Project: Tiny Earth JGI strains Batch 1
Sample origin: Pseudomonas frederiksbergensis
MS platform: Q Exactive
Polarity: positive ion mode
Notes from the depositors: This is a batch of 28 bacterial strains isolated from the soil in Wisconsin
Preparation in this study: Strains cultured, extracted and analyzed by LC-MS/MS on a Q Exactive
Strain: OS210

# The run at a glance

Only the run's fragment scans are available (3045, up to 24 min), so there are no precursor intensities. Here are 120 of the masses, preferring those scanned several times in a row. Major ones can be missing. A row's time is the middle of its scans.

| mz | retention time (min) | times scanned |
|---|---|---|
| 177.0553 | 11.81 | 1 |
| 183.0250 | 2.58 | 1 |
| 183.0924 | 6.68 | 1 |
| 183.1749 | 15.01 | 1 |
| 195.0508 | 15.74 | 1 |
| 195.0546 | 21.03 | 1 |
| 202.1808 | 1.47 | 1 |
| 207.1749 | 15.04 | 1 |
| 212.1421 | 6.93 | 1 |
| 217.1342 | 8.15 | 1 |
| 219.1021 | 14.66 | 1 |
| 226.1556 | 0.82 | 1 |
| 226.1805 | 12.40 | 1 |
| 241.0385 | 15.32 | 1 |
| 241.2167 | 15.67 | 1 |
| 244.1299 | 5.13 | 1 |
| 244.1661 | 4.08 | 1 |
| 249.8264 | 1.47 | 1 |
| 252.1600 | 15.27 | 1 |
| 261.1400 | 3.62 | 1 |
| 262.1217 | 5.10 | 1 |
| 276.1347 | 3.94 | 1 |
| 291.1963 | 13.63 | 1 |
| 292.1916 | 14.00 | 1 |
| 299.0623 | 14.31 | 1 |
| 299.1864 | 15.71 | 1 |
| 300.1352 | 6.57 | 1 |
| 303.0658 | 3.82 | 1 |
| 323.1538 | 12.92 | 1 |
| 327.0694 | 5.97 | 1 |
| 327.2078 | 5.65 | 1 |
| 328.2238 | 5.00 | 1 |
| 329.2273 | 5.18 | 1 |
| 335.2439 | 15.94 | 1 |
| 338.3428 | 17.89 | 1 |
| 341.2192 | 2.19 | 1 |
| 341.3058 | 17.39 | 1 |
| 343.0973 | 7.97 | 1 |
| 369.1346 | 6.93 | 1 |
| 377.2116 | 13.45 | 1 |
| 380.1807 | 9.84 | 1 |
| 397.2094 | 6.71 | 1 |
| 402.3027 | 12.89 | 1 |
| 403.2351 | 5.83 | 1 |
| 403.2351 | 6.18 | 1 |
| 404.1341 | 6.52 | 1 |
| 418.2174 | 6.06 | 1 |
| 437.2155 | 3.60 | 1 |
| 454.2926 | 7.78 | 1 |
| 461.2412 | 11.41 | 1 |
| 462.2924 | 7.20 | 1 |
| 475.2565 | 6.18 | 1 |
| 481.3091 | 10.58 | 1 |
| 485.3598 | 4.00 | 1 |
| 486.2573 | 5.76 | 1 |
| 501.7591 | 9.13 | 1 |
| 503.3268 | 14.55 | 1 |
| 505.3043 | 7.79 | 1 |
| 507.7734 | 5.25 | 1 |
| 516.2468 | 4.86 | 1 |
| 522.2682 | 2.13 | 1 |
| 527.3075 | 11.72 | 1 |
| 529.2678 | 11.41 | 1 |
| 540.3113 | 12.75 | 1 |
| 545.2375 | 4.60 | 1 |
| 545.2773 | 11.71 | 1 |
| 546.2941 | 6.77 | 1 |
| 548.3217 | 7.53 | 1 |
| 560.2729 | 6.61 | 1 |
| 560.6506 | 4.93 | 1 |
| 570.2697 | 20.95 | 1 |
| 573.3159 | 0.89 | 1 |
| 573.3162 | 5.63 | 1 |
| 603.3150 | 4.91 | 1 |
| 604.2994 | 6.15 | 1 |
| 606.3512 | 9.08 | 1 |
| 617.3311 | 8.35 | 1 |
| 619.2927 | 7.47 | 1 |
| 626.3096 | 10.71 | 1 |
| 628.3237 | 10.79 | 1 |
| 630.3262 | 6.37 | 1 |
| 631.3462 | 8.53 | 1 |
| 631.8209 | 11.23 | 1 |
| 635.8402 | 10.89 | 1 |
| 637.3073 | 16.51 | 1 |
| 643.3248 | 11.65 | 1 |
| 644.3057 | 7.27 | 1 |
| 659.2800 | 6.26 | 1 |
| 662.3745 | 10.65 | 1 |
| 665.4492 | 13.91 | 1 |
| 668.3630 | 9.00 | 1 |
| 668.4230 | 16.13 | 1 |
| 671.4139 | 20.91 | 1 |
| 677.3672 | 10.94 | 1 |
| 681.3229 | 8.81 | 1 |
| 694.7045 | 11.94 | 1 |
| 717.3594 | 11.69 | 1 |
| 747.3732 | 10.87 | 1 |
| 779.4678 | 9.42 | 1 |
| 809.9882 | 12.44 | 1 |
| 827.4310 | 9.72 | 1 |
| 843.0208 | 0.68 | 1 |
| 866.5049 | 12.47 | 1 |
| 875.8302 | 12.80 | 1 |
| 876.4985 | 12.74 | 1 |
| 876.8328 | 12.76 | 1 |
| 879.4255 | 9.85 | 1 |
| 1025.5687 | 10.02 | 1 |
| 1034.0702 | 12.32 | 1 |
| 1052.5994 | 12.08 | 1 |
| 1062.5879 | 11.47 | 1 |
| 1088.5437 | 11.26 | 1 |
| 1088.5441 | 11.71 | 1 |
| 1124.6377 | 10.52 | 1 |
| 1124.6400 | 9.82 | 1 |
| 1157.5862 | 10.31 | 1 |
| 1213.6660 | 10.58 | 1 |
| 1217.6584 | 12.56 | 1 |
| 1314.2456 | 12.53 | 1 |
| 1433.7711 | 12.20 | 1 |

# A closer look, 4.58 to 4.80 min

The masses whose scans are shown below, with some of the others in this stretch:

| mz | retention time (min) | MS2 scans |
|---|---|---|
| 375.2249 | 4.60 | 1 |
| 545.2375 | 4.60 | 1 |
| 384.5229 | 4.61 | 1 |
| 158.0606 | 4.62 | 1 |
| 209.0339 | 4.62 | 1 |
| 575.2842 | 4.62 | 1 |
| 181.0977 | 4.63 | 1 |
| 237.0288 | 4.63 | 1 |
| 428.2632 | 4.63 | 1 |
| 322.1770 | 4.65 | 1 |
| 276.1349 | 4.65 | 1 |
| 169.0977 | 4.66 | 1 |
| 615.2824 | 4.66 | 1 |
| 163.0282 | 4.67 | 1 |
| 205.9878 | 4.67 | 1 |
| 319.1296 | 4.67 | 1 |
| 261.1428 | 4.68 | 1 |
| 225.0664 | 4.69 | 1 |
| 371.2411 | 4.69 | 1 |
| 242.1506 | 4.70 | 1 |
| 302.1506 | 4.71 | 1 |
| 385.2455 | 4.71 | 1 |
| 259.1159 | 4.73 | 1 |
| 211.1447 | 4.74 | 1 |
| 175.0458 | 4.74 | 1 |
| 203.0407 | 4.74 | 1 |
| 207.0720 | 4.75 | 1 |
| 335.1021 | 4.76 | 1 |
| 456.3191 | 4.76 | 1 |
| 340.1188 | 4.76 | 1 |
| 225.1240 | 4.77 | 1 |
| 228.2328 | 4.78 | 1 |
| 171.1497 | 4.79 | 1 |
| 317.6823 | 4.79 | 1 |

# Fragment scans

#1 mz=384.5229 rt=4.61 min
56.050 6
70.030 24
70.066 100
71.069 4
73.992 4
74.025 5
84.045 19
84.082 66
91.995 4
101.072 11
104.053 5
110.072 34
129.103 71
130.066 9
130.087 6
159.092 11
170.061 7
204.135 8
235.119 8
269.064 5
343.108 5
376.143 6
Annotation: Low-mass fragments fit 159.092 C10H11N2+, 130.087 C6H12NO2+, 130.066 C9H8N+, 129.103 C6H13N2O+, 110.072 C5H8N3+, 101.072 C4H9N2O+.

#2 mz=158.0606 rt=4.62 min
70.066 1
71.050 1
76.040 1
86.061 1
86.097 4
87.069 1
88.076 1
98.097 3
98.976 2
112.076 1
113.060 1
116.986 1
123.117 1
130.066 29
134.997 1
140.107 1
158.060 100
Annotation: Best ion formula, uncertain: C10H8NO+. Confidence 0.50.
Peak formulas, by exact mass: 158.060 precursor; 130.066 C9H8N+

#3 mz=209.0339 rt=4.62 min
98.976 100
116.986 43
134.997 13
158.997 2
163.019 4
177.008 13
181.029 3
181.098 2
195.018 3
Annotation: Reads as calcium adduct ion (CaC5H13O6+). Confidence 0.86.

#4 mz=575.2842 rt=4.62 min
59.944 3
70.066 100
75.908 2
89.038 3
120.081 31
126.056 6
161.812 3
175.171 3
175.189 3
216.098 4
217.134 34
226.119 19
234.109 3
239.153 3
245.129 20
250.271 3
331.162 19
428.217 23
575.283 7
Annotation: [M+H]+ of C27H38N6O8; probably NC(=O)CCC(NC(=O)C1CCCN1C(=O)C1CCCN1C(=O)C(N)Cc1ccccc1)C(=O)NC(CO)C(=O)O or a near isomer. Confidence 0.72.
Peak formulas, by exact mass: 575.283 precursor; 331.162 C13H23N4O6+; 245.129 C14H17N2O2+; 226.119 C10H16N3O3+; 217.134 C13H17N2O+; 216.098 C8H14N3O4+; 126.056 C6H8NO2+; 120.081 C8H10N+; 70.066 C4H8N+

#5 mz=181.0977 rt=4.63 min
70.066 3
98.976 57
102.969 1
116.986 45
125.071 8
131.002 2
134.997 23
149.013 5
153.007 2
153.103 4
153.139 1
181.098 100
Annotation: Ion formula C9H13N2O2+; adduct and structure open. Possibly formed in the source. Much of the strong signal is not assigned to this ion.

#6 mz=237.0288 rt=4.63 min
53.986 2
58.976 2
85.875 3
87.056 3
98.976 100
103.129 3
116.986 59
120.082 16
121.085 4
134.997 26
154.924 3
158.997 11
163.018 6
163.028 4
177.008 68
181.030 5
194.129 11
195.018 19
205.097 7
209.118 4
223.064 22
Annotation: Reads as calcium adduct ion (CaC7H12NO4Na+). Confidence 0.77.

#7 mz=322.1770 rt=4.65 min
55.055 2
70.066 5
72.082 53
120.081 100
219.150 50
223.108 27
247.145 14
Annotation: [M+H]+ of C16H23N3O4; probably Val-Phe-Gly, CC(C)C(N)C(=O)NC(Cc1ccccc1)C(=O)NCC(=O)O or a near isomer. Confidence 0.73. Likely class: Polypeptides.
Peak formulas, by exact mass: 247.145 C14H19N2O2+; 223.108 C11H15N2O3+; 219.150 C13H19N2O+; 120.081 C8H10N+; 72.082 C4H10N+; 70.066 C4H8N+

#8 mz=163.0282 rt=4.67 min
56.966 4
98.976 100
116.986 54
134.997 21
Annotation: Likely inorganic or metal-containing ion. Confidence 0.80.

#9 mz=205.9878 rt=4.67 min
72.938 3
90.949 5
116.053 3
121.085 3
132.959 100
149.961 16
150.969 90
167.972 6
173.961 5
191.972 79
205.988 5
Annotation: Likely inorganic or metal-containing ion. Confidence 0.80.

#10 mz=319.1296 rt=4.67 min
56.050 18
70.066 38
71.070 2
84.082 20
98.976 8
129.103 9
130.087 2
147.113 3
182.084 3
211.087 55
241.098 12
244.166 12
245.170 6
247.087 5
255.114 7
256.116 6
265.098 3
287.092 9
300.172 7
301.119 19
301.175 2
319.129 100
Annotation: Best ion formula, uncertain: C16H19N2O5+. Confidence 0.62.
Peak formulas, by exact mass: 319.129 precursor; 301.119 C16H17N2O4+; 265.098 C16H13N2O2+; 255.114 C15H15N2O2+; 247.087 C16H11N2O+; 241.098 C14H13N2O2+; 211.087 C13H11N2O+; 130.087 C6H12NO2+; 129.103 C6H13N2O+; 84.082 C5H10N+; 70.066 C4H8N+; 56.050 C3H6N+
Structure candidates for C16H18N2O5 [M+H]+, most likely first: 1-(1H-benzo[f]benzimidazol-2-yl)pentane-1,2,3,4,5-pentol, OCC(O)C(O)C(O)C(O)c1nc2cc3ccccc3cc2[nH]1 (0.10); 1-(9H-pyrido[3,4-b]indol-1-yl)pentane-1,2,3,4,5-pentol, OCC(O)C(O)C(O)C(O)c1nccc2c1[nH]c1ccccc12 (in silico) (0.07); 1-(1H-perimidin-2-yl)pentane-1,2,3,4,5-pentol, OCC(O)C(O)C(O)C(O)C1=Nc2cccc3cccc(c23)N1 (0.05); something else (0.78)

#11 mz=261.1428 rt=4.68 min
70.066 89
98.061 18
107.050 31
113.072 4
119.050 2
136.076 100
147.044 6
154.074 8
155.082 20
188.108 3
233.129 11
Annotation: Unassigned.

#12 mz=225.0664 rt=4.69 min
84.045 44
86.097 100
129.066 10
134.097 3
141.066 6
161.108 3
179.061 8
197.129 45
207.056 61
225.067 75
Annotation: Ion formula C13H9N2O2+; adduct and structure open.

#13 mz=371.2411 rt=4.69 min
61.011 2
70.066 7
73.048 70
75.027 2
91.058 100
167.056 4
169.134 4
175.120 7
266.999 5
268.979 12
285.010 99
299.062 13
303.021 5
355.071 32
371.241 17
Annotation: Likely siloxane background ion. Confidence 0.95.

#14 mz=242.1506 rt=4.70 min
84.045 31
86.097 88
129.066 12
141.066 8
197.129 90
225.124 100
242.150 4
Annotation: Tentatively CC(C)CC1NC(=O)C(CCC(N)=O)NC1=O or a related isomer (C11H19N3O3, [M+H]+). Confidence 0.64.
Peak formulas, by exact mass: 242.150 precursor; 225.124 C11H17N2O3+; 197.129 C10H17N2O2+; 141.066 C6H9N2O2+; 129.066 C5H9N2O2+; 86.097 C5H12N+; 84.045 C4H6NO+

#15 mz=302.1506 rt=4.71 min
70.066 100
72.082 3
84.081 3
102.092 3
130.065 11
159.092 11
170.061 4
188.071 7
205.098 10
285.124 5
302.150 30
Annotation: Tentatively prolyltryptophan, O=C(O)C(Cc1c[nH]c2ccccc12)NC(=O)C1CCCN1 or a related isomer (C16H19N3O3, [M+H]+). Confidence 0.65. Likely class: Carboxylic acids and derivatives.
Peak formulas, by exact mass: 302.150 precursor; 285.124 C16H17N2O3+; 205.098 C11H13N2O2+; 188.071 C11H10NO2+; 159.092 C10H11N2+; 130.065 C9H8N+; 70.066 C4H8N+

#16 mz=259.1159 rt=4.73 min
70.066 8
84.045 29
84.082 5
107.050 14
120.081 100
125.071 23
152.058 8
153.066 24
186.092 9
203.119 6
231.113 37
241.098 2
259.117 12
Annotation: Low-mass fragments fit 153.066 C7H9N2O2+, 125.071 C6H9N2O+, 120.081 C8H10N+, 107.050 C7H7O+, 84.045 C4H6NO+.

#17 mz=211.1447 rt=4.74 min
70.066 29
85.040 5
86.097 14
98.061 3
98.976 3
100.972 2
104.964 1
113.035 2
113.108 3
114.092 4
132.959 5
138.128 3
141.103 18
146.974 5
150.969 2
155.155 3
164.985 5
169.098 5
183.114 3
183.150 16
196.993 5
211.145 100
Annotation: [M+H]+ of C11H18N2O2; probably Cyclo(proline-leucine), CC(C)CC1NC(=O)C2CCCN2C1=O or a near isomer. Confidence 0.78.
Peak formulas, by exact mass: 211.145 precursor; 183.150 C10H19N2O+; 183.114 C9H15N2O2+; 169.098 C8H13N2O2+; 155.155 C9H19N2+; 141.103 C7H13N2O+; 138.128 C9H16N+; 114.092 C6H12NO+; 113.108 C6H13N2+; 113.035 C4H5N2O2+; 98.061 C5H8NO+; 86.097 C5H12N+; 85.040 C3H5N2O+; 70.066 C4H8N+

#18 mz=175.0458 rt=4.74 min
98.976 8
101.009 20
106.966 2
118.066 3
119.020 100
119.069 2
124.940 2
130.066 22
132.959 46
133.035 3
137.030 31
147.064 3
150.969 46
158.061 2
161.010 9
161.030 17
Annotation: Likely inorganic or metal-containing ion. This scan alone may not settle the call. Confidence 0.78.

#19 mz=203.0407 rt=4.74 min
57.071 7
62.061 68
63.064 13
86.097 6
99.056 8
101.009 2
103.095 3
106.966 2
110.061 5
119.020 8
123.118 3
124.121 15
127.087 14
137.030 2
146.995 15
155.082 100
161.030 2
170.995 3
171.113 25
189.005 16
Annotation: No confident match or formula.

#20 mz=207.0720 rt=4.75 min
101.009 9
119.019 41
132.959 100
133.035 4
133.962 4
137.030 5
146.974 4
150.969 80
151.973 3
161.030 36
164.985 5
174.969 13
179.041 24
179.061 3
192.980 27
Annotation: Losses from the precursor: C2H4 to 179.041, C2H6O to 161.030.

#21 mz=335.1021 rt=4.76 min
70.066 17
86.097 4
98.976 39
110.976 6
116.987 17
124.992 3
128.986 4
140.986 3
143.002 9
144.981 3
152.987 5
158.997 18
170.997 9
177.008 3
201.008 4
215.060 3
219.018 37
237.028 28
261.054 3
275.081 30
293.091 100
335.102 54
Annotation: Losses from the precursor: C2H2O to 293.091, C2H4O2 to 275.081.

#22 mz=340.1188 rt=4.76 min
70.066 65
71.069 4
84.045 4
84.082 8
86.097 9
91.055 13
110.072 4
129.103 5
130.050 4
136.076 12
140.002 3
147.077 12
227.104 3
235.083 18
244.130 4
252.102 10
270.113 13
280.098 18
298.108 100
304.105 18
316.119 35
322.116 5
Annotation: Losses from the precursor: C2H2O to 298.108, C2H4O2 to 280.098. Low-mass fragments fit 147.077 C5H11N2O3+, 136.076 C8H10NO+, 91.055 C7H7+.

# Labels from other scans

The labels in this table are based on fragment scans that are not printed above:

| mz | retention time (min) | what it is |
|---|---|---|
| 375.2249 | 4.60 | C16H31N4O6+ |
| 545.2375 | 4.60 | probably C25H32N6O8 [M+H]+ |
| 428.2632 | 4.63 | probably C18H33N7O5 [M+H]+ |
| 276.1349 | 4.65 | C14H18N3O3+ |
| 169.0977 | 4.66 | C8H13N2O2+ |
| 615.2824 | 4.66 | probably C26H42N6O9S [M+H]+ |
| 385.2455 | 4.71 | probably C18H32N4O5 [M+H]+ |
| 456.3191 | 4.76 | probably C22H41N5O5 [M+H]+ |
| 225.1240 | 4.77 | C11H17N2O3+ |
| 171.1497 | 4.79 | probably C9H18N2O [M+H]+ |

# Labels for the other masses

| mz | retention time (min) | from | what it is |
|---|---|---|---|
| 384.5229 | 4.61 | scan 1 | unknown |
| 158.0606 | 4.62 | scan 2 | tentatively C10H8NO+ |
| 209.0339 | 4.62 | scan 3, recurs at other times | probably a calcium adduct ion (perhaps background, or a peak's tail) |
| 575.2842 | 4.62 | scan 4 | likely NC(=O)CCC(NC(=O)C1CCCN1C(=O)C1CCCN1C(=O)C(N)Cc1ccccc1)C(=O)NC(CO)C(=O)O or an isomer, C27H38N6O8 [M+H]+ |
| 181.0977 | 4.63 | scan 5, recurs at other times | probably C9H13N2O2+ (the spectrum may be mixed) (perhaps background, or a peak's tail) |
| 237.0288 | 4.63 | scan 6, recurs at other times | probably a calcium adduct ion (perhaps background, or a peak's tail) |
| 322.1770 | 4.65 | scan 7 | likely Val-Phe-Gly or an isomer, C16H23N3O4 [M+H]+ |
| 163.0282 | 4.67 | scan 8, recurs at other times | probably an inorganic or metal-containing ion (perhaps background, or a peak's tail) |
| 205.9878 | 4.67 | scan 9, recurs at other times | probably an inorganic or metal-containing ion (perhaps background, or a peak's tail) |
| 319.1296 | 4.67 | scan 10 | tentatively C16H19N2O5+ |
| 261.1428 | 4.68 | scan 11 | unknown |
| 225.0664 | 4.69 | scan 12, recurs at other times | probably C13H9N2O2+ (perhaps background, or a peak's tail) |
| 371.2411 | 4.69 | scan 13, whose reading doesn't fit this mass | unknown |
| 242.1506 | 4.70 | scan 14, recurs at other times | tentatively CC(C)CC1NC(=O)C(CCC(N)=O)NC1=O or an isomer, C11H19N3O3 [M+H]+ (perhaps background, or a peak's tail) |
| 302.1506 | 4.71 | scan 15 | tentatively prolyltryptophan or an isomer, C16H19N3O3 [M+H]+ |
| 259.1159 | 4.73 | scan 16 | unknown |
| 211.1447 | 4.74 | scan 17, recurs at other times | likely Cyclo(proline-leucine) or an isomer, C11H18N2O2 [M+H]+ (perhaps background, or a peak's tail) |
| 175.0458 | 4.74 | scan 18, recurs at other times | probably an inorganic or metal-containing ion (perhaps background, or a peak's tail) |
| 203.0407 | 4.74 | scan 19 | unknown |
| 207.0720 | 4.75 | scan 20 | unknown |
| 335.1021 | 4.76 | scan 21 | unknown |
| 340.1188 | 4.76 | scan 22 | unknown |
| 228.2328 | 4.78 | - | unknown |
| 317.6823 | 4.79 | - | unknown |